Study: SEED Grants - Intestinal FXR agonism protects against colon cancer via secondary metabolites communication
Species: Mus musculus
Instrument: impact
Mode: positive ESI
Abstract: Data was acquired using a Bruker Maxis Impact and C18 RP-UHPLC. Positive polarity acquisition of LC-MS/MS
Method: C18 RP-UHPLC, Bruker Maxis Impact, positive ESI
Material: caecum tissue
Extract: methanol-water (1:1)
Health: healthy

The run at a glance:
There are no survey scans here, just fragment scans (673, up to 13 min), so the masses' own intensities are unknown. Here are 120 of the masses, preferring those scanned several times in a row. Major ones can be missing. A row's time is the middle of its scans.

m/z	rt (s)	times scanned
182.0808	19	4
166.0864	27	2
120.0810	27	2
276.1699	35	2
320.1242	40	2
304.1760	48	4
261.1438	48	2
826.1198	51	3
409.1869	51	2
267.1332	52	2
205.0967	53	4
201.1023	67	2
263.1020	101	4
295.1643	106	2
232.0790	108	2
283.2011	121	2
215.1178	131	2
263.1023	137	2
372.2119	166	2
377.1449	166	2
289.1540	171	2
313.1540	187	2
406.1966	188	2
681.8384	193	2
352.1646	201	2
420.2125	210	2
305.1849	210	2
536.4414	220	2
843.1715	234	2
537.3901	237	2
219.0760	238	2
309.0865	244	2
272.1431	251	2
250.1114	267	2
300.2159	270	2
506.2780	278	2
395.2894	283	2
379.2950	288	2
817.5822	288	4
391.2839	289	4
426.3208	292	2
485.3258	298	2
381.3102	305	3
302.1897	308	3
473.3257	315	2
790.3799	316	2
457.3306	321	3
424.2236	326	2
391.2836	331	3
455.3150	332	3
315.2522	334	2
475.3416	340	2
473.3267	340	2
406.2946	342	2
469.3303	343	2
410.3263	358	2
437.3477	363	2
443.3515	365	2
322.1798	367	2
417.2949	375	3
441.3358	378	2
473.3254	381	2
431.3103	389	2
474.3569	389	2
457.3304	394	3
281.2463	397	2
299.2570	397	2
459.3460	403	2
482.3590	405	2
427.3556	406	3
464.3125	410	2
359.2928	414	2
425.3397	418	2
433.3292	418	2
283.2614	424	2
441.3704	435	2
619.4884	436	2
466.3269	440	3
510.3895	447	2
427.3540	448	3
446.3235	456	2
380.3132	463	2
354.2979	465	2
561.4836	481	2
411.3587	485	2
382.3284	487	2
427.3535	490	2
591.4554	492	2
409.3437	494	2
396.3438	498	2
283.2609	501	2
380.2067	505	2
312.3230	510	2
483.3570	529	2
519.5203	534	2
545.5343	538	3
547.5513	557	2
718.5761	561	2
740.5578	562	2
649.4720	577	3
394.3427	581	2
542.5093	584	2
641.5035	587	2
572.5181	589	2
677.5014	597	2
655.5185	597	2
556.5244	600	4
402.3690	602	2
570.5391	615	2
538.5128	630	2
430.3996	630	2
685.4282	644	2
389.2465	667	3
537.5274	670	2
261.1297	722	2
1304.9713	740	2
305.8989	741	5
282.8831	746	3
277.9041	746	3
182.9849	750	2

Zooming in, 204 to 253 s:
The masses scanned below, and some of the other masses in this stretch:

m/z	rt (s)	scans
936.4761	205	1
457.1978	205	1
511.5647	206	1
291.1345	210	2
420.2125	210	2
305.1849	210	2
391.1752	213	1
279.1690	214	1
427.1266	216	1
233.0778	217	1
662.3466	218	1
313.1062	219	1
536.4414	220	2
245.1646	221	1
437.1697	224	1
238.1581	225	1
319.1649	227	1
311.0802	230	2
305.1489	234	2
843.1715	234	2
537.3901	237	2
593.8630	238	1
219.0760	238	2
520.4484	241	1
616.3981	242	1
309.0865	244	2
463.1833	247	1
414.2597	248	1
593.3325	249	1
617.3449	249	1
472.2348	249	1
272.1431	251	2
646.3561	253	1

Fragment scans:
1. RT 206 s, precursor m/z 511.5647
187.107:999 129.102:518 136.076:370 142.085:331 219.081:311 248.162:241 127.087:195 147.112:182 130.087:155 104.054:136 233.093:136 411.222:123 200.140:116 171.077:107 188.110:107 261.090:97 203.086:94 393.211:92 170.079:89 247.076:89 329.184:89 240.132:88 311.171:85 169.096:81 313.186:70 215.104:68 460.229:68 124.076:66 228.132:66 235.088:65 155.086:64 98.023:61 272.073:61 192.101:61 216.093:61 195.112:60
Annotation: Fragments with one fitting formula: 155.086 C12H11+, 147.112 C6H15N2O2+, 130.087 C6H12NO2+, 127.087 C6H11N2O+, 124.076 C7H10NO+. Formula: undetermined. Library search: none.

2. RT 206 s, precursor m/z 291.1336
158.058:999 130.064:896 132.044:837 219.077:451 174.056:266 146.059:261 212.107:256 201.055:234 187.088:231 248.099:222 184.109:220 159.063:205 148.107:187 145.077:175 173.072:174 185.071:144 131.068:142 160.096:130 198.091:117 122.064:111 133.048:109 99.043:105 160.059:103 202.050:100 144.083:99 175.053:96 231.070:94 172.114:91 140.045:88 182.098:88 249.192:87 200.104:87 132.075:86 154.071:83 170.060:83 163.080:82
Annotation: Ion C15H19N2O4+, likely [M+H]+ of C15H18N2O4; structure open. Estimated probability 0.77.
Annotated peaks:
  99.043: C5H7O2+ (loss of C10H12N2O2)
  130.064: C9H8N+ (loss of C6H11NO4)
  132.044: C8H6NO+ (loss of C7H13NO3)
  145.077: C9H9N2+ (loss of C6H10O4)
  146.059: C9H8NO+ (loss of C6H11NO3)
  160.059: C6H10NO4+ (loss of C9H9N)
  160.096: C7H14NO3+ (loss of C8H5NO)
  170.060: C11H8NO+ (loss of C4H11NO3)
  173.072: C10H9N2O+ (loss of C5H10O3)
  185.071: C11H9N2O+ (loss of C4H10O3)
  187.088: C11H11N2O+ (loss of C4H8O3)
  198.091: C13H12NO+ (loss of C2H7NO3)
  201.055: C12H9O3+ (loss of C3H10N2O)
  202.050: C11H8NO3+ (loss of C4H11NO)
  212.107: C14H14NO+ (loss of CH5NO3)
  219.077: C11H11N2O3+ (loss of C4H8O)

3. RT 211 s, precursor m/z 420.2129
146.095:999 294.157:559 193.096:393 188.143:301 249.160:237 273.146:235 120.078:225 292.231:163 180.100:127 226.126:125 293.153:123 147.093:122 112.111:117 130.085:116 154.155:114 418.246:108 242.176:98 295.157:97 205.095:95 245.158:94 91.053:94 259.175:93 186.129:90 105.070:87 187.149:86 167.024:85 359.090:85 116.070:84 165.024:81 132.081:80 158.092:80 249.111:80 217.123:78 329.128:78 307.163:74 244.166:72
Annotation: Fragments with one fitting formula: 132.081 C9H10N+, 116.070 C5H10NO2+, 112.111 C7H14N+, 105.070 C8H9+. Formula: undetermined. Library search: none.

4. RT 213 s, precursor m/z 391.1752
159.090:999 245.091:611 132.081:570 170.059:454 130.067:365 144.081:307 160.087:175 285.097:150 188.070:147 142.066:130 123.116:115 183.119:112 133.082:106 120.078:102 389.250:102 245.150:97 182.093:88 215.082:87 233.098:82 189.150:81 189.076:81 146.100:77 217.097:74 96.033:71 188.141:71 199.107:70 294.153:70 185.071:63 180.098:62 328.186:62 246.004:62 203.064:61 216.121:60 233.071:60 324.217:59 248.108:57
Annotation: [M+H]+ of C22H22N4O3; probably H-trp-trp-oh, NC(Cc1c[nH]c2ccccc12)C(=O)NC(Cc1c[nH]c2ccccc12)C(=O)O or a near isomer. Estimated probability 0.82. Class: Carboxylic acids and derivatives.
Annotated peaks:
  123.116: C9H15+
  132.081: C9H10N+
  142.066: C10H8N+
  144.081: C10H10N+
  159.090: C10H11N2+
  160.087: C9H10N3+
  170.059: C11H8NO+
  182.093: C8H12N3O2+
  185.071: C11H9N2O+
  188.070: C11H10NO2+
  188.141: C13H18N+
  189.076: C9H9N4O+
  199.107: C9H15N2O3+ (loss of C13H8N2)
  215.082: C12H11N2O2+ (loss of C10H12N2O)
  217.097: C12H13N2O2+ (loss of C10H10N2O)
  233.071: C15H9N2O+ (loss of C7H14N2O2)
  245.091: C13H13N2O3+ (loss of C9H10N2)
  248.108: C17H14NO+ (loss of C5H9N3O2)
  285.097: C14H13N4O3+ (loss of C8H10)

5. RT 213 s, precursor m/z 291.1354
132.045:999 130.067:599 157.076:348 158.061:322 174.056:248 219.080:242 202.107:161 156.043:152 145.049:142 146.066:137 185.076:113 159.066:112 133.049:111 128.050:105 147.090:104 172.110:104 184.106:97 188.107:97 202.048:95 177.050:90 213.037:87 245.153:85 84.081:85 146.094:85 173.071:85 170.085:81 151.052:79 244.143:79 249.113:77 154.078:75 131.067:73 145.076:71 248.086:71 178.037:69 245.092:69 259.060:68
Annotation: Ion C15H19N2O4+, likely [M+H]+ of C15H18N2O4; structure open. A better scan would help confirm this. Estimated probability 0.79.
Annotated peaks:
  84.081: C5H10N+
  128.050: C9H6N+ (loss of C6H13NO4)
  132.045: C8H6NO+ (loss of C7H13NO3)
  145.049: C6H9O4+ (loss of C9H10N2)
  145.076: C9H9N2+ (loss of C6H10O4)
  147.090: C9H11N2+ (loss of C6H8O4)
  156.043: C10H6NO+ (loss of C5H13NO3)
  157.076: C10H9N2+ (loss of C5H10O4)
  158.061: C10H8NO+ (loss of C5H11NO3)
  172.110: C12H14N+ (loss of C3H5NO4)
  173.071: C10H9N2O+ (loss of C5H10O3)
  188.107: C12H14NO+ (loss of C3H5NO3)
  202.048: C11H8NO3+ (loss of C4H11NO)
  202.107: C9H16NO4+ (loss of C6H3N)
  245.092: C13H13N2O3+ (loss of C2H6O)
  249.113: C14H17O4+ (loss of CH2N2)

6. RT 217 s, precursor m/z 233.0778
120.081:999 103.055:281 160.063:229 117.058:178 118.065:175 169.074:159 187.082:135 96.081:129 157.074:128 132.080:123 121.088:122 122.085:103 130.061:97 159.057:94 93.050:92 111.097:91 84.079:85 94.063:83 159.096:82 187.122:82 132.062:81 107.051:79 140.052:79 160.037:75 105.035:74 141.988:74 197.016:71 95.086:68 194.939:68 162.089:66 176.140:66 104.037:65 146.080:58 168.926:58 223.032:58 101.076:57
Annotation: Fragments with one fitting formula: 103.055 C8H7+, 96.081 C6H10N+, 95.086 C7H11+, 84.079 C5H10N+. Formula: undetermined. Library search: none.

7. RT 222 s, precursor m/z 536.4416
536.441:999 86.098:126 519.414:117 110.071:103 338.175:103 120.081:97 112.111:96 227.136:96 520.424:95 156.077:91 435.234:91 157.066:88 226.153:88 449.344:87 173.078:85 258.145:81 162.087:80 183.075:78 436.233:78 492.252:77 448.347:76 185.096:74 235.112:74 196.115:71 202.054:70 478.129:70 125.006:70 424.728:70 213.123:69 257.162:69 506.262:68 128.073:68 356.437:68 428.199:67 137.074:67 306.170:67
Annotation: Best ion formula, uncertain: C31H58N3O4+. A better scan would help confirm this.

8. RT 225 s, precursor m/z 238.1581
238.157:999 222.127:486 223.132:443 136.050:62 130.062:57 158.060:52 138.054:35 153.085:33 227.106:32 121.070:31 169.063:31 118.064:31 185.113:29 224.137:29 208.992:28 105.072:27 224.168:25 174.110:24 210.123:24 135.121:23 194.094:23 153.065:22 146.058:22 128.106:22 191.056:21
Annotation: Best ion formula, uncertain: C17H20N+.

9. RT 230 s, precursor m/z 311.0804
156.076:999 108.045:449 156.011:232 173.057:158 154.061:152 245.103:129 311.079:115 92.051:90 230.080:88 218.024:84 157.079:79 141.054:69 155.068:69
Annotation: [M+H]+ of C12H14N4O4S, probably Sulfadimethoxine, COc1cc(NS(=O)(=O)c2ccc(N)cc2)nc(OC)n1. Estimated probability 0.78. Class: Benzene and substituted derivatives.
Annotated peaks:
  92.051: C6H6N+ from *c1ccc(N)cc1
  108.045: C6H6NO+
  141.054: C7H9O3+ (loss of C5H6N4OS)
  154.061: C6H8N3O2+ from *Nc1cc(OC)nc(OC)n1
  156.011: C6H6NO2S+ from *S(=O)(=O)c1ccc(N)cc1
  156.076: C6H10N3O2+ from *Nc1cc(OC)nc(OC)n1
  218.024: C6H8N3O4S+ from *S(=O)(=O)Nc1cc(OC)nc(OC)n1
  245.103: C12H13N4O2+ (loss of H2O2S)
  311.079: C12H15N4O4S+ precursor
Structure candidates for C12H14N4O4S [M+H]+, most likely first:
  Sulfadimethoxine, COc1cc(NS(=O)(=O)c2ccc(N)cc2)nc(OC)n1 0.78
  sulphamoprine, COc1cc(OC)nc(NS(=O)(=O)c2ccc(N)cc2)n1 0.09
  Sulfadoxine, COc1ncnc(NS(=O)(=O)c2ccc(N)cc2)c1OC 0.05
  not listed 0.08

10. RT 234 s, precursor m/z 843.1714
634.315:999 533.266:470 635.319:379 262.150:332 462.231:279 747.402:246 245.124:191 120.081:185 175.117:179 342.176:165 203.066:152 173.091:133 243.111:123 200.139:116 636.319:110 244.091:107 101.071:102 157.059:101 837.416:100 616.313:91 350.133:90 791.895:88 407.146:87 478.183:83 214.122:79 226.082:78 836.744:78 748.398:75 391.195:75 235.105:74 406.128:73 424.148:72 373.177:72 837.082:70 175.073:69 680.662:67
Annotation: Fragments with one fitting formula: 120.081 C8H10N+, 101.071 C4H9N2O+. Formula: undetermined. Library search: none.

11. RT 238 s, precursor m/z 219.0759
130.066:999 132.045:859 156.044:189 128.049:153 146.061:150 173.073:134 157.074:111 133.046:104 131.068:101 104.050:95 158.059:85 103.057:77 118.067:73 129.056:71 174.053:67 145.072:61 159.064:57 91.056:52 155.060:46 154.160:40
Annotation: Ion formula C11H11N2O3+; adduct and structure open. Estimated probability 1.00.
Annotated peaks:
  104.050: C7H6N+ (loss of C4H5NO3)
  128.049: C9H6N+ (loss of C2H5NO3)
  130.066: C9H8N+ (loss of C2H3NO3)
  132.045: C8H6NO+ (loss of C3H5NO2)
  155.060: C10H7N2+ (loss of CH2O2 + H2O)
  156.044: C10H6NO+ (loss of CH5NO2)
  158.059: C10H8NO+ (loss of CH3NO2)

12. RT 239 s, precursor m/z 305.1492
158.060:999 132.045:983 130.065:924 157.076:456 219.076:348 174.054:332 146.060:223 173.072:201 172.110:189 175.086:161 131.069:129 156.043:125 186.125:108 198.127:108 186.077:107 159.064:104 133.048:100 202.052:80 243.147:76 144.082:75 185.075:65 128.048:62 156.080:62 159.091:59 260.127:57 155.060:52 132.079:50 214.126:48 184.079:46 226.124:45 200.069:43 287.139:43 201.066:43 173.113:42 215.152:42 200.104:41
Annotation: Ion C16H21N2O4+, likely [M+H]+ of C16H20N2O4; structure open. Estimated probability 0.90.
Annotated peaks:
  128.048: C9H6N+ (loss of C7H15NO4)
  130.065: C9H8N+ (loss of C7H13NO4)
  132.045: C8H6NO+ (loss of C8H15NO3)
  144.082: C10H10N+ (loss of C6H11NO4)
  146.060: C9H8NO+ (loss of C7H13NO3)
  155.060: C10H7N2+ (loss of C6H14O4)
  156.043: C10H6NO+ (loss of C6H15NO3)
  156.080: C11H10N+ (loss of C5H11NO4)
  157.076: C10H9N2+ (loss of C6H12O4)
  158.060: C10H8NO+ (loss of C6H13NO3)
  159.091: C10H11N2+ (loss of C6H10O4)
  173.072: C10H9N2O+ (loss of C6H12O3)
  174.054: C10H8NO2+ (loss of C6H13NO2)
  175.086: C10H11N2O+ (loss of C6H10O3)
  186.077: C8H12NO4+ (loss of C8H9N)
  198.127: C14H16N+ (loss of C2H5NO4)
  200.069: C12H10NO2+ (loss of C4H11NO2)
  201.066: C11H9N2O2+ (loss of C5H12O2)
  219.076: C11H11N2O3+ (loss of C5H10O)
  260.127: C15H18NO3+ (loss of CH3NO)
  287.139: C16H19N2O3+ (loss of H2O)

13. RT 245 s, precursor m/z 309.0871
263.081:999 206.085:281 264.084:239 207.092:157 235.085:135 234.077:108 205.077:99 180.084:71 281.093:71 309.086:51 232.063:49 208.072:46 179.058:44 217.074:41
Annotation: [M+H]+ of C17H12N2O4, probably Flazin, O=C(O)c1cc2c([nH]c3ccccc32)c(-c2ccc(CO)o2)n1. Estimated probability 0.79.
Annotated peaks:
  205.077: C14H9N2+ (loss of C3H4O4)
  207.092: C14H11N2+ (loss of C3H2O4)
  235.085: C15H11N2O+ (loss of C2H2O3)
  263.081: C16H11N2O2+ (loss of CH2O2)
  281.093: C16H13N2O3+ (loss of CO)
  309.086: C17H13N2O4+ precursor
Structure candidates for C17H12N2O4 [M+H]+, most likely first:
  Flazin, O=C(O)c1cc2c([nH]c3ccccc32)c(-c2ccc(CO)o2)n1 0.79
  not listed 0.21

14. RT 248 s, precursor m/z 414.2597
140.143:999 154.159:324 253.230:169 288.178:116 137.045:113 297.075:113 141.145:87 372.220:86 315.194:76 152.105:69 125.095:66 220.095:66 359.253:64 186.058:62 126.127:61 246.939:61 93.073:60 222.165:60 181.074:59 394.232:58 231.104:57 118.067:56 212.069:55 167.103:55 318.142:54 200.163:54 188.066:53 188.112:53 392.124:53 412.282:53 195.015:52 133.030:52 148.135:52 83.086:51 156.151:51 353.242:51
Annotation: Fragments with one fitting formula: 154.159 C10H20N+, 140.143 C9H18N+, 126.127 C8H16N+, 83.086 C6H11+. Formula: undetermined. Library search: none.

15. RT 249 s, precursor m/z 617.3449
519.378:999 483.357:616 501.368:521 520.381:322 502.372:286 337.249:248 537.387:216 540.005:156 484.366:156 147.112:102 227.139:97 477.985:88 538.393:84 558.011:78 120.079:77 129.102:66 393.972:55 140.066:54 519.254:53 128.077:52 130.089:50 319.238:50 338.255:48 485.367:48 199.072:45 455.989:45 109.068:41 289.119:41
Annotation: Ion C30H53N2O9S+, likely [M+H]+ of C30H52N2O9S; structure open. Estimated probability 0.97. Class: Steroids and steroid derivatives.
Annotated peaks:
  120.079: C8H10N+
  129.102: C6H13N2O+
  147.112: C6H15N2O2+
  199.072: C8H11N2O4+
  227.139: C11H19N2O3+
  484.366: C27H50NO6+ (loss of C3H3NO3S)
  485.367: C28H53O4S+ (loss of C2N2O5)
  501.368: C27H53N2O4S+ (loss of C3O5)
  502.372: C27H52NO7+ (loss of C3HNO2S)
  519.254: C27H39N2O6S+
  519.378: C30H51N2O5+ (loss of H2O4S)
  537.387: C30H53N2O6+ (loss of SO3)
Structure candidates for C30H52N2O9S [M+H]+, most likely first:
  CC(CCC(=O)NC(CCCCN)C(=O)O)C1CCC2C3C(O)CC4CC(OS(=O)(=O)O)CCC4(C)C3CC(O)C12C (in silico) 0.11
  not listed 0.89

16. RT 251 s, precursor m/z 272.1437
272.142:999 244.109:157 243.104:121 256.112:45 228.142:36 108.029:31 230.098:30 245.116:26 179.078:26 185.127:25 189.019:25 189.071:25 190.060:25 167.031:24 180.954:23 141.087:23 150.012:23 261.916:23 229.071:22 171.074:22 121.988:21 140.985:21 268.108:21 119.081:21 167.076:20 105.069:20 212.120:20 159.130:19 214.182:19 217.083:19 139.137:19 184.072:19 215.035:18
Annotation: Ion formula C20H18N+; adduct and structure open. A better scan would help confirm this.

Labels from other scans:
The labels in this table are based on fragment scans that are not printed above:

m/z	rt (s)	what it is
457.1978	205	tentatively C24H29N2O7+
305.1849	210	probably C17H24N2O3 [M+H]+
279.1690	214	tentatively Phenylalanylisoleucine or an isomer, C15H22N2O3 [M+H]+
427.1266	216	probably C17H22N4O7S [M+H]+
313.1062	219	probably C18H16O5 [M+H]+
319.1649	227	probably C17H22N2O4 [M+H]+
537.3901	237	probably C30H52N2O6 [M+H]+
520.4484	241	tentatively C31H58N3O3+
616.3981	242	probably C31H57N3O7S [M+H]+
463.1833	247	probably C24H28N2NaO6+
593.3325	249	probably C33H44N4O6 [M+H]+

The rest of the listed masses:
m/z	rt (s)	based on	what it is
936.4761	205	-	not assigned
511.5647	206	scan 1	not assigned
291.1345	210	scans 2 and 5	probably C15H18N2O4 [M+H]+
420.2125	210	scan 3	not assigned
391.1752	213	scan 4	likely H-trp-trp-oh or an isomer, C22H22N4O3 [M+H]+
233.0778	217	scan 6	not assigned
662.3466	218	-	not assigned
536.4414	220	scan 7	tentatively C31H58N3O4+
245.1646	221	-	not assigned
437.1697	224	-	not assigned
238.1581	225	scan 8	tentatively C17H20N+
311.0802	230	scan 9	likely Sulfadimethoxine, C12H14N4O4S [M+H]+, often an added standard
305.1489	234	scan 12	probably C16H20N2O4 [M+H]+
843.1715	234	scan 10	not assigned
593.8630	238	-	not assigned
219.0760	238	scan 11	C11H11N2O3+
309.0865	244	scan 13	likely Flazin, C17H12N2O4 [M+H]+
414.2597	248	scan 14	not assigned
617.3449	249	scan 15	probably C30H52N2O9S [M+H]+
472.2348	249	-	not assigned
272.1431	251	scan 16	probably C20H18N+
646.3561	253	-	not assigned